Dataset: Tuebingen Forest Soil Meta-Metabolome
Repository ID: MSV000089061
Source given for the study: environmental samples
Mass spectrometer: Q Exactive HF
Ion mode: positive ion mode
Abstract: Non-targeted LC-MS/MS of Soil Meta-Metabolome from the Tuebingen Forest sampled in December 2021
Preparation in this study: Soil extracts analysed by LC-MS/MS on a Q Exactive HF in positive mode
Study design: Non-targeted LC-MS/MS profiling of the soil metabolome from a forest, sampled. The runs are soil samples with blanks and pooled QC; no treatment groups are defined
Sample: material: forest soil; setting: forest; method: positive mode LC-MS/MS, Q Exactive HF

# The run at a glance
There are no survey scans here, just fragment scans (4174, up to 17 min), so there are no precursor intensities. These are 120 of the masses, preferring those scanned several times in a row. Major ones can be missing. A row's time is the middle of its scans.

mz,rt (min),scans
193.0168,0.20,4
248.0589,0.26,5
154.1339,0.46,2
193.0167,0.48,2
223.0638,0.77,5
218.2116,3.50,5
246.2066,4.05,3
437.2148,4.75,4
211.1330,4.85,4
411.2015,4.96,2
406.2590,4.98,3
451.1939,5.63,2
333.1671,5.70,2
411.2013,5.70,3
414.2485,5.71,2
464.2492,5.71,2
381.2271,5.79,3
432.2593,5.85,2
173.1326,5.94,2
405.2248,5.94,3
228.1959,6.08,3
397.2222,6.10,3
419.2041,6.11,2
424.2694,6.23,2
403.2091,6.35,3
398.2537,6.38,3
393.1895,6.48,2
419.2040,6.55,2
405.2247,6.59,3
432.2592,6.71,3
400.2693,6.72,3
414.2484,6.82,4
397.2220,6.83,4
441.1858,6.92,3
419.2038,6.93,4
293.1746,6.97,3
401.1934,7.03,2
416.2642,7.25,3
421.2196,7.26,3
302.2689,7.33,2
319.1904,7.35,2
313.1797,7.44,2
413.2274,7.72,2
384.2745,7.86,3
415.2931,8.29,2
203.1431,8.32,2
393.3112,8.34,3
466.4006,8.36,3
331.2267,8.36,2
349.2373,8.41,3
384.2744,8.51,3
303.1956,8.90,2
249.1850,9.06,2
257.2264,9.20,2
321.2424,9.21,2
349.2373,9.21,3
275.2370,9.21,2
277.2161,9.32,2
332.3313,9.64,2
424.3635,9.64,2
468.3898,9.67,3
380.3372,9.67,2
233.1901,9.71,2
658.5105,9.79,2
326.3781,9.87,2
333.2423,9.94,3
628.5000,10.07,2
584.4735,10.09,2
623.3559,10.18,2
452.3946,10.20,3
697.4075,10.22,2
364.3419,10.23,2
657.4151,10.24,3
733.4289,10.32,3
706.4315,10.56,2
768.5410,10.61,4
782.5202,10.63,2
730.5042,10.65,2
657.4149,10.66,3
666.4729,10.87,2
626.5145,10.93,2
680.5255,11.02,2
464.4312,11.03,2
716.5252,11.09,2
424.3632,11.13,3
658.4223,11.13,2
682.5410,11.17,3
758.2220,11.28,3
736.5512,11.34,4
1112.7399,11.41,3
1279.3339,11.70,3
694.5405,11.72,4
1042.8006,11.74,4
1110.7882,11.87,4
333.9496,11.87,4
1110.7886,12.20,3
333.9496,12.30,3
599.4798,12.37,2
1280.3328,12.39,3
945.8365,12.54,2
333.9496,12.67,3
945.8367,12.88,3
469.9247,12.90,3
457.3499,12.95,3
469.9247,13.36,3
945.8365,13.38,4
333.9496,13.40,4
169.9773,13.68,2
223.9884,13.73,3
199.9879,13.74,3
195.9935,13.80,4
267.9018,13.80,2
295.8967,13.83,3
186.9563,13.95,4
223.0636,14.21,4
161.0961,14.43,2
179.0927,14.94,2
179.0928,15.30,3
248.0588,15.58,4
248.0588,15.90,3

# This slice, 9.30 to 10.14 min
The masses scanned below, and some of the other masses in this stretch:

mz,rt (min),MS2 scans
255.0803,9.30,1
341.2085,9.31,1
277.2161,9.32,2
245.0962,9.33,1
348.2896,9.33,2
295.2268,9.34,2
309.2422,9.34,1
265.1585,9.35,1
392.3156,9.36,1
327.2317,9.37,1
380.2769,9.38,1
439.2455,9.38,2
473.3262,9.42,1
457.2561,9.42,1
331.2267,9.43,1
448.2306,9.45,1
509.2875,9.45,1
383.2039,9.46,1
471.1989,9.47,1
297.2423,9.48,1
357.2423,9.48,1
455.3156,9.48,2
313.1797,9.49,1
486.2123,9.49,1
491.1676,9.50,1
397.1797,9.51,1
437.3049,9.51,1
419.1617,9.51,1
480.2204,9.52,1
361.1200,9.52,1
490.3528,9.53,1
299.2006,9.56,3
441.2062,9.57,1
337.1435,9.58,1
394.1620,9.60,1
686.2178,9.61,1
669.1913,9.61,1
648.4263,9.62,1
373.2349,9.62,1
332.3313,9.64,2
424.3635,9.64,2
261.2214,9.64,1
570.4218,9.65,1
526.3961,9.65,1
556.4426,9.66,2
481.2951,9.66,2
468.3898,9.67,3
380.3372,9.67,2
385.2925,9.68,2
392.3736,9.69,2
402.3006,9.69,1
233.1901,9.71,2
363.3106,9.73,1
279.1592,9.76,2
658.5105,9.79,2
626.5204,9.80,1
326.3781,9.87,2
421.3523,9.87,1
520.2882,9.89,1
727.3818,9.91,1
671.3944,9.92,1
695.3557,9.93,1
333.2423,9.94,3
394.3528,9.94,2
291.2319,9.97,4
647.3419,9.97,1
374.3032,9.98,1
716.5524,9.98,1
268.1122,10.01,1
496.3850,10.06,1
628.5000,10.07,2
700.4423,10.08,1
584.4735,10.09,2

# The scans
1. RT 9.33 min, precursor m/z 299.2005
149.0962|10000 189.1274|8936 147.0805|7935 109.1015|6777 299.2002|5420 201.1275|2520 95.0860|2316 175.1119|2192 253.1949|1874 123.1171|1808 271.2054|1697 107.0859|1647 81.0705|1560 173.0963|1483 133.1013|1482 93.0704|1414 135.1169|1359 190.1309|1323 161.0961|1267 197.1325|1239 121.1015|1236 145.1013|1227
The ion is C20H27O2+. Likely class: Prenol lipids.
Assigned peaks: 81.0705: C6H9+; 93.0704: C7H9+; 95.0860: C7H11+; 107.0859: C8H11+; 109.1015: C8H13+; 123.1171: C9H15+; 135.1169: C10H15+; 145.1013: C11H13+; 147.0805: C10H11O+; 149.0962: C10H13O+; 161.0961: C11H13O+; 173.0963: C12H13O+; 175.1119: C12H15O+; 189.1274: C13H17O+; 197.1325: C15H17+; 201.1275: C14H17O+ (loss of C6H10O); 253.1949: C19H25+ (loss of CH2O2); 271.2054: C19H27O+ (loss of CO); 299.2002: C20H27O2+ precursor

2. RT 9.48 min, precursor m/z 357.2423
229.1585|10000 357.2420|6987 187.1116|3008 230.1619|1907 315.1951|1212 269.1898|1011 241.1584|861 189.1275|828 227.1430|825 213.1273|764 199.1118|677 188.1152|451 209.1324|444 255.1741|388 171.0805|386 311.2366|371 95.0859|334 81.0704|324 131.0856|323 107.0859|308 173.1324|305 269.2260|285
Likely formula C23H32O3 ([M+H]+, ion C23H33O3+). Likely class: Prenol lipids.
Assigned peaks: 187.1116: C13H15O+; 189.1275: C13H17O+; 199.1118: C14H15O+; 209.1324: C16H17+; 213.1273: C15H17O+; 227.1430: C16H19O+; 229.1585: C16H21O+; 241.1584: C17H21O+; 269.1898: C19H25O+ (loss of C4H8O2); 357.2420: C23H33O3+ precursor

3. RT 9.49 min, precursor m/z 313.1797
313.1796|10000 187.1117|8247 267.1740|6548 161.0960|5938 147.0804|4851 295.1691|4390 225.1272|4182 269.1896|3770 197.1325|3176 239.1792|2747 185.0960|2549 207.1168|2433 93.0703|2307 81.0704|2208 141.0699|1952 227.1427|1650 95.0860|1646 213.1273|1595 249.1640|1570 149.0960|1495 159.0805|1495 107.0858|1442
Likely formula C20H24O3 ([M+H]+, ion C20H25O3+).
Assigned peaks: 81.0704: C6H9+; 93.0703: C7H9+; 95.0860: C7H11+; 107.0858: C8H11+; 141.0699: C11H9+; 147.0804: C10H11O+; 149.0960: C10H13O+; 159.0805: C11H11O+; 161.0960: C11H13O+; 185.0960: C13H13O+; 187.1117: C13H15O+; 197.1325: C15H17+; 207.1168: C16H15+; 213.1273: C15H17O+; 225.1272: C16H17O+ (loss of C4H8O2); 227.1427: C16H19O+ (loss of C4H6O2); 239.1792: C18H23+ (loss of C2H2O3); 249.1640: C19H21+ (loss of CH2O2 + H2O); 267.1740: C19H23O+ (loss of CH2O2); 269.1896: C19H25O+ (loss of CO2); 295.1691: C20H23O2+ (loss of H2O); 313.1796: C20H25O3+ precursor

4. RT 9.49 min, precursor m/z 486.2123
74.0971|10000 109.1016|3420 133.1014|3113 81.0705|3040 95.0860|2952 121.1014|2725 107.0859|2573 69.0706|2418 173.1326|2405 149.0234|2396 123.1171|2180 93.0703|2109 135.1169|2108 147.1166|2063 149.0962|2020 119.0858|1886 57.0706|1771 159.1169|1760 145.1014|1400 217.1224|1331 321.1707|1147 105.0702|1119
Low-mass fragments fit 173.1326 C13H17+, 159.1169 C12H15+, 149.0962 C10H13O+, 145.1014 C11H13+, 135.1169 C10H15+, 123.1171 C9H15+, 119.0858 C9H11+, 109.1016 C8H13+, 107.0859 C8H11+, 105.0702 C8H9+, 95.0860 C7H11+, 93.0703 C7H9+, 81.0705 C6H9+.

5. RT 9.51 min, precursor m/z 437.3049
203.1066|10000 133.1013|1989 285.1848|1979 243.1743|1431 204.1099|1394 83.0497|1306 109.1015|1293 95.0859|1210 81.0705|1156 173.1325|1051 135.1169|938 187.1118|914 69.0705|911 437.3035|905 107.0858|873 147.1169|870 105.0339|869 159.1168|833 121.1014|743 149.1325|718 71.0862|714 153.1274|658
Ion formula probably C29H41O3+.
Assigned peaks: 69.0705: C5H9+; 71.0862: C5H11+; 81.0705: C6H9+; 83.0497: C5H7O+; 95.0859: C7H11+; 105.0339: C7H5O+; 107.0858: C8H11+; 109.1015: C8H13+; 135.1169: C10H15+; 147.1169: C11H15+; 149.1325: C11H17+; 153.1274: C10H17O+; 159.1168: C12H15+; 173.1325: C13H17+; 187.1118: C13H15O+; 203.1066: C13H15O2+; 243.1743: C17H23O+; 285.1848: C19H25O2+; 437.3035: C29H41O3+ precursor

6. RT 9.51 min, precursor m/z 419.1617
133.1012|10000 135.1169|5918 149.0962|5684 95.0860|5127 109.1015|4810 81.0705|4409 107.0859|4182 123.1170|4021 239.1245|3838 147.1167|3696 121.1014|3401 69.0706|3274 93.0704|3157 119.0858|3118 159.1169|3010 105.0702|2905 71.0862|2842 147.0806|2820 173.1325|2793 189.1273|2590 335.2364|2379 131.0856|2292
Low-mass fragments fit 173.1325 C13H17+, 159.1169 C12H15+, 149.0962 C10H13O+, 147.1167 C11H15+, 135.1169 C10H15+, 131.0856 C10H11+, 123.1170 C9H15+, 119.0858 C9H11+, 109.1015 C8H13+, 107.0859 C8H11+, 105.0702 C8H9+, 95.0860 C7H11+, 93.0704 C7H9+, 81.0705 C6H9+.

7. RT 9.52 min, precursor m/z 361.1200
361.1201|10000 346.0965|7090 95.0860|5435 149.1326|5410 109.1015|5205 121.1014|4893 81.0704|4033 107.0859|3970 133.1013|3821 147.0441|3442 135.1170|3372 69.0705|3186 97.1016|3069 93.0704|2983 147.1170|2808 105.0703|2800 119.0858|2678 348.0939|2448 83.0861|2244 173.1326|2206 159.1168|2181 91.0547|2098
Candidate ion formulas, none certain: C19H22O5P+, score 0.67; C20H22ClO4+, score 0.22. Under C19H22O5P+: fragment formulas: 173.1326 C13H17+, 159.1168 C12H15+, 149.1326 C11H17+, 147.1170 C11H15+, 147.0441 C9H7O2+, 135.1170 C10H15+, 119.0858 C9H11+, 109.1015 C8H13+, 107.0859 C8H11+, 105.0703 C8H9+, 97.1016 C7H13+, 95.0860 C7H11+, 93.0704 C7H9+, 91.0547 C7H7+, 83.0861 C6H11+, 81.0704 C6H9+, 69.0705 C5H9+.

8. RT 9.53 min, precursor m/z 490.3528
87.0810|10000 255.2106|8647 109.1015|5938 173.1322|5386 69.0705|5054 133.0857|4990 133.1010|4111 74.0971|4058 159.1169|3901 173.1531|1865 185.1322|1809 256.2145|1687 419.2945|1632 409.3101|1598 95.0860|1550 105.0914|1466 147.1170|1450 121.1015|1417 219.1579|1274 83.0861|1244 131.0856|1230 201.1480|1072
The ion is C29H48NO5+.
Assigned peaks: 69.0705: C5H9+; 83.0861: C6H11+; 87.0810: C5H11O+; 95.0860: C7H11+; 105.0914: C5H13O2+; 109.1015: C8H13+; 131.0856: C10H11+; 147.1170: C11H15+; 159.1169: C12H15+; 173.1322: C13H17+; 173.1531: C10H21O2+; 185.1322: C14H17+; 201.1480: C11H21O3+; 255.2106: C19H27+; 409.3101: C28H41O2+; 419.2945: C29H39O2+

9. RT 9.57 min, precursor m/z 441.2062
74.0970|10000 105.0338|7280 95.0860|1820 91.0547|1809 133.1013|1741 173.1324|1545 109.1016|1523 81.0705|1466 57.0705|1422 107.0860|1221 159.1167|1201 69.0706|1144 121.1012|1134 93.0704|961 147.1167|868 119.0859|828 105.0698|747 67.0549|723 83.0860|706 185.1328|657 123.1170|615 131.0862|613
Low-mass fragments fit 173.1324 C13H17+, 159.1167 C12H15+, 147.1167 C11H15+, 131.0862 C10H11+, 123.1170 C9H15+, 119.0859 C9H11+, 109.1016 C8H13+, 107.0860 C8H11+, 105.0698 C8H9+, 95.0860 C7H11+, 93.0704 C7H9+, 91.0547 C7H7+, 83.0860 C6H11+, 81.0705 C6H9+, 74.0970 C4H12N+. Possible markers: 91.0547 (benzyl or tropylium).

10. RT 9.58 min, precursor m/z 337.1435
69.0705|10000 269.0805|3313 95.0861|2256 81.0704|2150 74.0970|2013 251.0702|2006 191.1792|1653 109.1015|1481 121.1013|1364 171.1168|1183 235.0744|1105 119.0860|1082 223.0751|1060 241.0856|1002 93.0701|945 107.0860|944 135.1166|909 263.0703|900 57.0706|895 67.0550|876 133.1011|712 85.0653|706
Ion formula probably C21H21O4+.
Assigned peaks: 57.0706: C4H9+; 67.0550: C5H7+; 69.0705: C5H9+; 81.0704: C6H9+; 85.0653: C5H9O+; 93.0701: C7H9+; 95.0861: C7H11+; 107.0860: C8H11+; 109.1015: C8H13+; 119.0860: C9H11+; 135.1166: C10H15+; 171.1168: C13H15+; 223.0751: C15H11O2+; 241.0856: C15H13O3+ (loss of C6H8O); 251.0702: C16H11O3+ (loss of C5H10O); 263.0703: C17H11O3+ (loss of C4H10O); 269.0805: C16H13O4+ (loss of C5H8)

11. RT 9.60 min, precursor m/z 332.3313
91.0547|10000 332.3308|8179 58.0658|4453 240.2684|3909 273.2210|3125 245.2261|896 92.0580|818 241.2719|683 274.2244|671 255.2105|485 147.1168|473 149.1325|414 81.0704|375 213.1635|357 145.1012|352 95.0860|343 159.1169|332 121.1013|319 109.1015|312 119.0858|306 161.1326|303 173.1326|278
Benzyl-dimethyl-tetradecylammonium, CCCCCCCCCCCCCC[N+](C)(C)Cc1ccccc1 or a close isomer (C23H42N, [M]+). Likely class: Benzene and substituted derivatives.
Assigned peaks: 58.0658: C3H8N+; 91.0547: C7H7+; 147.1168: C11H15+; 149.1325: C11H17+; 240.2684: C16H34N+ (loss of C7H8); 245.2261: C18H29+ (loss of C5H13N); 332.3308: C23H42N+ precursor

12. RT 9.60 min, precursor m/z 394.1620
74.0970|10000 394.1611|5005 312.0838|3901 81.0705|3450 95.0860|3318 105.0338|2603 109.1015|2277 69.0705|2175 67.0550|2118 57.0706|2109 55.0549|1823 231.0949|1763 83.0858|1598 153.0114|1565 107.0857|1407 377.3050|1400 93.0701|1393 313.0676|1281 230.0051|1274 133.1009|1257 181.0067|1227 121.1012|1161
Low-mass fragments fit 109.1015 C8H13+, 107.0857 C8H11+, 95.0860 C7H11+, 93.0701 C7H9+, 83.0858 C6H11+, 81.0705 C6H9+, 74.0970 C4H12N+, 69.0705 C5H9+.

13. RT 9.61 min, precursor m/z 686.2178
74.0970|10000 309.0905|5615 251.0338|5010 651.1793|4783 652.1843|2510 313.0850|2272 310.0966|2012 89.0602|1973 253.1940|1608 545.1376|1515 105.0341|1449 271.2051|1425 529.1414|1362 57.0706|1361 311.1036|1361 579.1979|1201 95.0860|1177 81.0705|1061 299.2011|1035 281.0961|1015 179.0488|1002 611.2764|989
Low-mass fragments fit 95.0860 C7H11+, 89.0602 C4H9O2+, 74.0970 C4H12N+. Possible markers: 89.0602 (polyethylene glycol unit).

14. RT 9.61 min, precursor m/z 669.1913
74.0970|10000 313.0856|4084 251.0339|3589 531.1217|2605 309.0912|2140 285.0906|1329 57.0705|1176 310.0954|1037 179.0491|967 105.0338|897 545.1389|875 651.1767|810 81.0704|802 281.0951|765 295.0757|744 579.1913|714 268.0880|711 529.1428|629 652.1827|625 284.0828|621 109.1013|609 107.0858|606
Low-mass fragments fit 109.1013 C8H13+, 107.0858 C8H11+, 81.0704 C6H9+, 74.0970 C4H12N+.

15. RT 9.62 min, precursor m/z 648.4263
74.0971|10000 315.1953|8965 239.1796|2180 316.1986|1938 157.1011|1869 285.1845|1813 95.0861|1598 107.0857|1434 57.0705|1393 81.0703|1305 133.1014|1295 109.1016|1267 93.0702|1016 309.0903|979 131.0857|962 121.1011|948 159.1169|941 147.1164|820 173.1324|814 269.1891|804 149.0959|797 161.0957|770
The ion is C40H58NO6+.
Assigned peaks: 57.0705: C4H9+; 81.0703: C6H9+; 93.0702: C7H9+; 95.0861: C7H11+; 107.0857: C8H11+; 109.1016: C8H13+; 131.0857: C10H11+; 147.1164: C11H15+; 149.0959: C10H13O+; 157.1011: C12H13+; 159.1169: C12H15+; 161.0957: C11H13O+; 173.1324: C13H17+; 239.1796: C18H23+; 285.1845: C19H25O2+; 315.1953: C20H27O3+

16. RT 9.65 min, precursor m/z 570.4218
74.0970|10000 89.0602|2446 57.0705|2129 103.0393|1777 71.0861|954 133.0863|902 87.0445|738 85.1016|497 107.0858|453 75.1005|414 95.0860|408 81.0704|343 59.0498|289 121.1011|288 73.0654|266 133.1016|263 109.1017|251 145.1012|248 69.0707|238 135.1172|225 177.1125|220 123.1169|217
The ion is C28H60NO10+. Likely class: Carboxylic acids and derivatives.
Assigned peaks: 57.0705: C4H9+; 71.0861: C5H11+; 85.1016: C6H13+; 87.0445: C4H7O2+; 89.0602: C4H9O2+; 95.0860: C7H11+; 103.0393: C4H7O3+; 107.0858: C8H11+

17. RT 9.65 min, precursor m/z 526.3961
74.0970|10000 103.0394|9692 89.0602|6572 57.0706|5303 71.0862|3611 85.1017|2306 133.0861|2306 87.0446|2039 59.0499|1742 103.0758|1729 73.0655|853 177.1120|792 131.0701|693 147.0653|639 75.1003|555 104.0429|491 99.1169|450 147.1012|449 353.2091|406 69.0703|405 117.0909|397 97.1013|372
The ion is C26H56NO9+.
Assigned peaks: 57.0706: C4H9+; 59.0499: C3H7O+; 69.0703: C5H9+; 71.0862: C5H11+; 73.0655: C4H9O+; 85.1017: C6H13+; 87.0446: C4H7O2+; 89.0602: C4H9O2+; 99.1169: C7H15+; 103.0394: C4H7O3+; 103.0758: C5H11O2+; 131.0701: C6H11O3+; 147.0653: C6H11O4+; 147.1012: C7H15O3+; 177.1120: C8H17O4+

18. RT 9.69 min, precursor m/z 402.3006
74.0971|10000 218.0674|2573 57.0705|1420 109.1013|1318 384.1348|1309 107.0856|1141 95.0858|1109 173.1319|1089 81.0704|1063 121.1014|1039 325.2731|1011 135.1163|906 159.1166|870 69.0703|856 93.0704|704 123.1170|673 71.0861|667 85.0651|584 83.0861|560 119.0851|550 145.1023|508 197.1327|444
The ion is C25H40NO3+.
Assigned peaks: 57.0705: C4H9+; 69.0703: C5H9+; 71.0861: C5H11+; 81.0704: C6H9+; 83.0861: C6H11+; 85.0651: C5H9O+; 93.0704: C7H9+; 95.0858: C7H11+; 107.0856: C8H11+; 109.1013: C8H13+; 119.0851: C9H11+; 123.1170: C9H15+; 135.1163: C10H15+; 145.1023: C11H13+; 159.1166: C12H15+; 173.1319: C13H17+; 197.1327: C15H17+

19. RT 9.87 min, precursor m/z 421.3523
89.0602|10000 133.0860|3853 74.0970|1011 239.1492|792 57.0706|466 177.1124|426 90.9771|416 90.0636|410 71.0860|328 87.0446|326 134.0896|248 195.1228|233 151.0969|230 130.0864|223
Likely formula C23H48O6 ([M+H]+, ion C23H49O6+). Likely class: Organooxygen compounds.
Assigned peaks: 57.0706: C4H9+; 239.1492: C10H23O6+
Chance of each structure for C23H48O6 [M+H]+: 2-[2-[2-[2-(2-tridecoxyethoxy)ethoxy]ethoxy]ethoxy]ethanol, CCCCCCCCCCCCCOCCOCCOCCOCCOCCO, p=48%; none of these, p=52%

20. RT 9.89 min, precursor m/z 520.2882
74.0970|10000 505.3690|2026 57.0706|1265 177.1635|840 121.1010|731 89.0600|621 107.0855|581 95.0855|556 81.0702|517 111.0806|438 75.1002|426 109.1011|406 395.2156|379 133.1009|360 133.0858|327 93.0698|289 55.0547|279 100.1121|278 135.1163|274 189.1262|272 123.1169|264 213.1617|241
Low-mass fragments fit 107.0855 C8H11+, 95.0855 C7H11+, 89.0600 C4H9O2+, 81.0702 C6H9+, 74.0970 C4H12N+.

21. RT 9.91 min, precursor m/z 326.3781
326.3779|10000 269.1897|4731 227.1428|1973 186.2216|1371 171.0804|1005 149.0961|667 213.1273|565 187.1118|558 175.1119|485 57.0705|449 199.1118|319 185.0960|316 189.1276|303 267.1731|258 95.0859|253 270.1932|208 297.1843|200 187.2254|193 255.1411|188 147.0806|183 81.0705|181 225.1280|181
Ion formula probably C22H48N+.

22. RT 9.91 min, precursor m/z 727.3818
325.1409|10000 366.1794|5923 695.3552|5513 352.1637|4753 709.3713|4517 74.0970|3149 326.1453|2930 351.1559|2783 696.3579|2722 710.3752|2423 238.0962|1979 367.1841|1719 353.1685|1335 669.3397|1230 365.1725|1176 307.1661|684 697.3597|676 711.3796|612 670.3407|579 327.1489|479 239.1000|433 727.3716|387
Candidate ion formulas, none certain: C39H55N2O11+, score 0.08. Low-mass fragments fit 74.0970 C4H12N+.

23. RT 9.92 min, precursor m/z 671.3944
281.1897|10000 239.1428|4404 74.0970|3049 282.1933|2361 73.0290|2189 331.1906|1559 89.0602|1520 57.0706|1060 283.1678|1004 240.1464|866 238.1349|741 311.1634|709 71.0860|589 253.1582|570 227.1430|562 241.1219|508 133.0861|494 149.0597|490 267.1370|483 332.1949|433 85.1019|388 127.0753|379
Low-mass fragments fit 89.0602 C4H9O2+, 74.0970 C4H12N+, 73.0290 C3H5O2+, 71.0860 C5H11+. Possible markers: 89.0602 (polyethylene glycol unit).

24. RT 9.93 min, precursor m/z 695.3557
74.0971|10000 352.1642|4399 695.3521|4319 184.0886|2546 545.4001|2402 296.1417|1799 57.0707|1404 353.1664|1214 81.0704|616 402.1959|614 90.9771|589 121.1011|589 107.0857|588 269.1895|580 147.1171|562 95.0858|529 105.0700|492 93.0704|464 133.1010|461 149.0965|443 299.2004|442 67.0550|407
Low-mass fragments fit 147.1171 C11H15+, 107.0857 C8H11+, 95.0858 C7H11+, 81.0704 C6H9+, 74.0971 C4H12N+.

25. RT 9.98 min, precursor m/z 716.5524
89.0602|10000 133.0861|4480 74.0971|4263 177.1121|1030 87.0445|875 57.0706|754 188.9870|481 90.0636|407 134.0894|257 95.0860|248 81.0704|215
The ion is C36H78NO12+. Likely class: Organooxygen compounds.
Assigned peaks: 57.0706: C4H9+; 87.0445: C4H7O2+; 89.0602: C4H9O2+; 177.1121: C8H17O4+

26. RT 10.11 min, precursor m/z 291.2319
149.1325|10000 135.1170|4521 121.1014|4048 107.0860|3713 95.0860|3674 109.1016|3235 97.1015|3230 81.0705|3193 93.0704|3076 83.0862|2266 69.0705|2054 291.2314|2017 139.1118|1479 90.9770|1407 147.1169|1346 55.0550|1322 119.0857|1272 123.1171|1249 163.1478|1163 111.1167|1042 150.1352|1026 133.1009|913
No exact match. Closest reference: FA 18:3;O ([M+H-H2O]+ 277.2162), shifted by +14.0157 (+CH2). Ion formula C19H31O2+. Suggests one more CH2 (methylated form or homolog). The formula is firmer than the structure.
Assigned peaks: 55.0550: C4H7+; 69.0705: C5H9+; 81.0705: C6H9+; 83.0862: C6H11+; 93.0704: C7H9+; 95.0860: C7H11+; 97.1015: C7H13+; 107.0860: C8H11+; 109.1016: C8H13+; 111.1167: C8H15+; 119.0857: C9H11+; 123.1171: C9H15+; 135.1170: C10H15+; 147.1169: C11H15+; 149.1325: C11H17+; 163.1478: C12H19+; 291.2314: C19H31O2+ precursor

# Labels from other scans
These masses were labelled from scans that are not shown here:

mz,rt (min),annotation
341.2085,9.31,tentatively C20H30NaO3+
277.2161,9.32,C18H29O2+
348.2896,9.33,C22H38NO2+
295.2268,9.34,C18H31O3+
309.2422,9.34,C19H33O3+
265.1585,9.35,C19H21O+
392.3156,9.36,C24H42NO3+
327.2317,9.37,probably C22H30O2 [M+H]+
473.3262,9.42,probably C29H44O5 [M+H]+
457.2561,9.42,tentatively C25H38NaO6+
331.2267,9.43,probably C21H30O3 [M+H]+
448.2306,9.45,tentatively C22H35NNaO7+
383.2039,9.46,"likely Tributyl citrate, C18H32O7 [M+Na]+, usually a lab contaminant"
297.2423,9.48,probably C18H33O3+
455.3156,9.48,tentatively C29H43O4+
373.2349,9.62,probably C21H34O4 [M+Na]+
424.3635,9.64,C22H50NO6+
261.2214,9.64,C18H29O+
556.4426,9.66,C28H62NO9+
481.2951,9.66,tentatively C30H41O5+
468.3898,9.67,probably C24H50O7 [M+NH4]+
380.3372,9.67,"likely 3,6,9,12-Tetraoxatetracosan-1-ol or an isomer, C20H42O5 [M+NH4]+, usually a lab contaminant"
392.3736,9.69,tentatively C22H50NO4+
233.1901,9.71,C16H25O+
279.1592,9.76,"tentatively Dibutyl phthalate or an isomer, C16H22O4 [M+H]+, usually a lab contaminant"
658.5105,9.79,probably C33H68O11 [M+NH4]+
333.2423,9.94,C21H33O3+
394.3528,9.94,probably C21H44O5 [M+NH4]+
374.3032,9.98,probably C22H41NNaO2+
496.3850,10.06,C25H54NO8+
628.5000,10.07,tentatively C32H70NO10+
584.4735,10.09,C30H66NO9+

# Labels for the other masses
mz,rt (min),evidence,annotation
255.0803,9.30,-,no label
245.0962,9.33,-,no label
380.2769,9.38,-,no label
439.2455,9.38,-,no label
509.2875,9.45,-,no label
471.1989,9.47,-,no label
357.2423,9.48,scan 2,probably C23H32O3 [M+H]+
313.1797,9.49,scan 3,probably C20H24O3 [M+H]+
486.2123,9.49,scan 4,no label
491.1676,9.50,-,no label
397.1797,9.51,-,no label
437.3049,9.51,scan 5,tentatively C29H41O3+
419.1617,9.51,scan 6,no label
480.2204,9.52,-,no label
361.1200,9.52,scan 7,no label
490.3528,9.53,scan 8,C29H48NO5+
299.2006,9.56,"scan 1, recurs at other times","C20H27O2+ (perhaps background, or a peak's tail)"
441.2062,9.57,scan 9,no label
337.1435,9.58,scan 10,tentatively C21H21O4+
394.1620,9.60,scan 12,no label
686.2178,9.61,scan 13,no label
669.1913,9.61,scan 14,no label
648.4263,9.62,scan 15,C40H58NO6+
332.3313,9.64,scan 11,"Benzyl-dimethyl-tetradecylammonium or an isomer, C23H42N [M]+, usually a lab contaminant"
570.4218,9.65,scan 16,C28H60NO10+
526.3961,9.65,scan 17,C26H56NO9+
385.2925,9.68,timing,"probably [M+Na]+ of the molecule that gives 380.3372 (likely 3,6,9,12-Tetraoxatetracosan-1-ol or an isomer), usually a lab contaminant"
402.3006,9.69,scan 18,C25H40NO3+
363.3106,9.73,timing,"probably [M+H]+ of the molecule that gives 380.3372 (likely 3,6,9,12-Tetraoxatetracosan-1-ol or an isomer), usually a lab contaminant"
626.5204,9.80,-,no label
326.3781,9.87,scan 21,tentatively C22H48N+
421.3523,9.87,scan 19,probably C23H48O6 [M+H]+
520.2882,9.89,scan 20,no label
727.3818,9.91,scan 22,no label
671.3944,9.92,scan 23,no label
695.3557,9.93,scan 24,no label
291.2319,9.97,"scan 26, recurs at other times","C19H31O2+ (perhaps background, or a peak's tail)"
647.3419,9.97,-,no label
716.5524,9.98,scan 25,C36H78NO12+
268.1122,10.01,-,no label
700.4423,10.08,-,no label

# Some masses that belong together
- At 9.67 min, 3 masses probably come from one molecule, likely 3,6,9,12-Tetraoxatetracosan-1-ol or an isomer (C20H42O5), usually a lab contaminant: 380.3372 [M+NH4]+, 363.3106 [M+H]+ and 385.2925 [M+Na]+.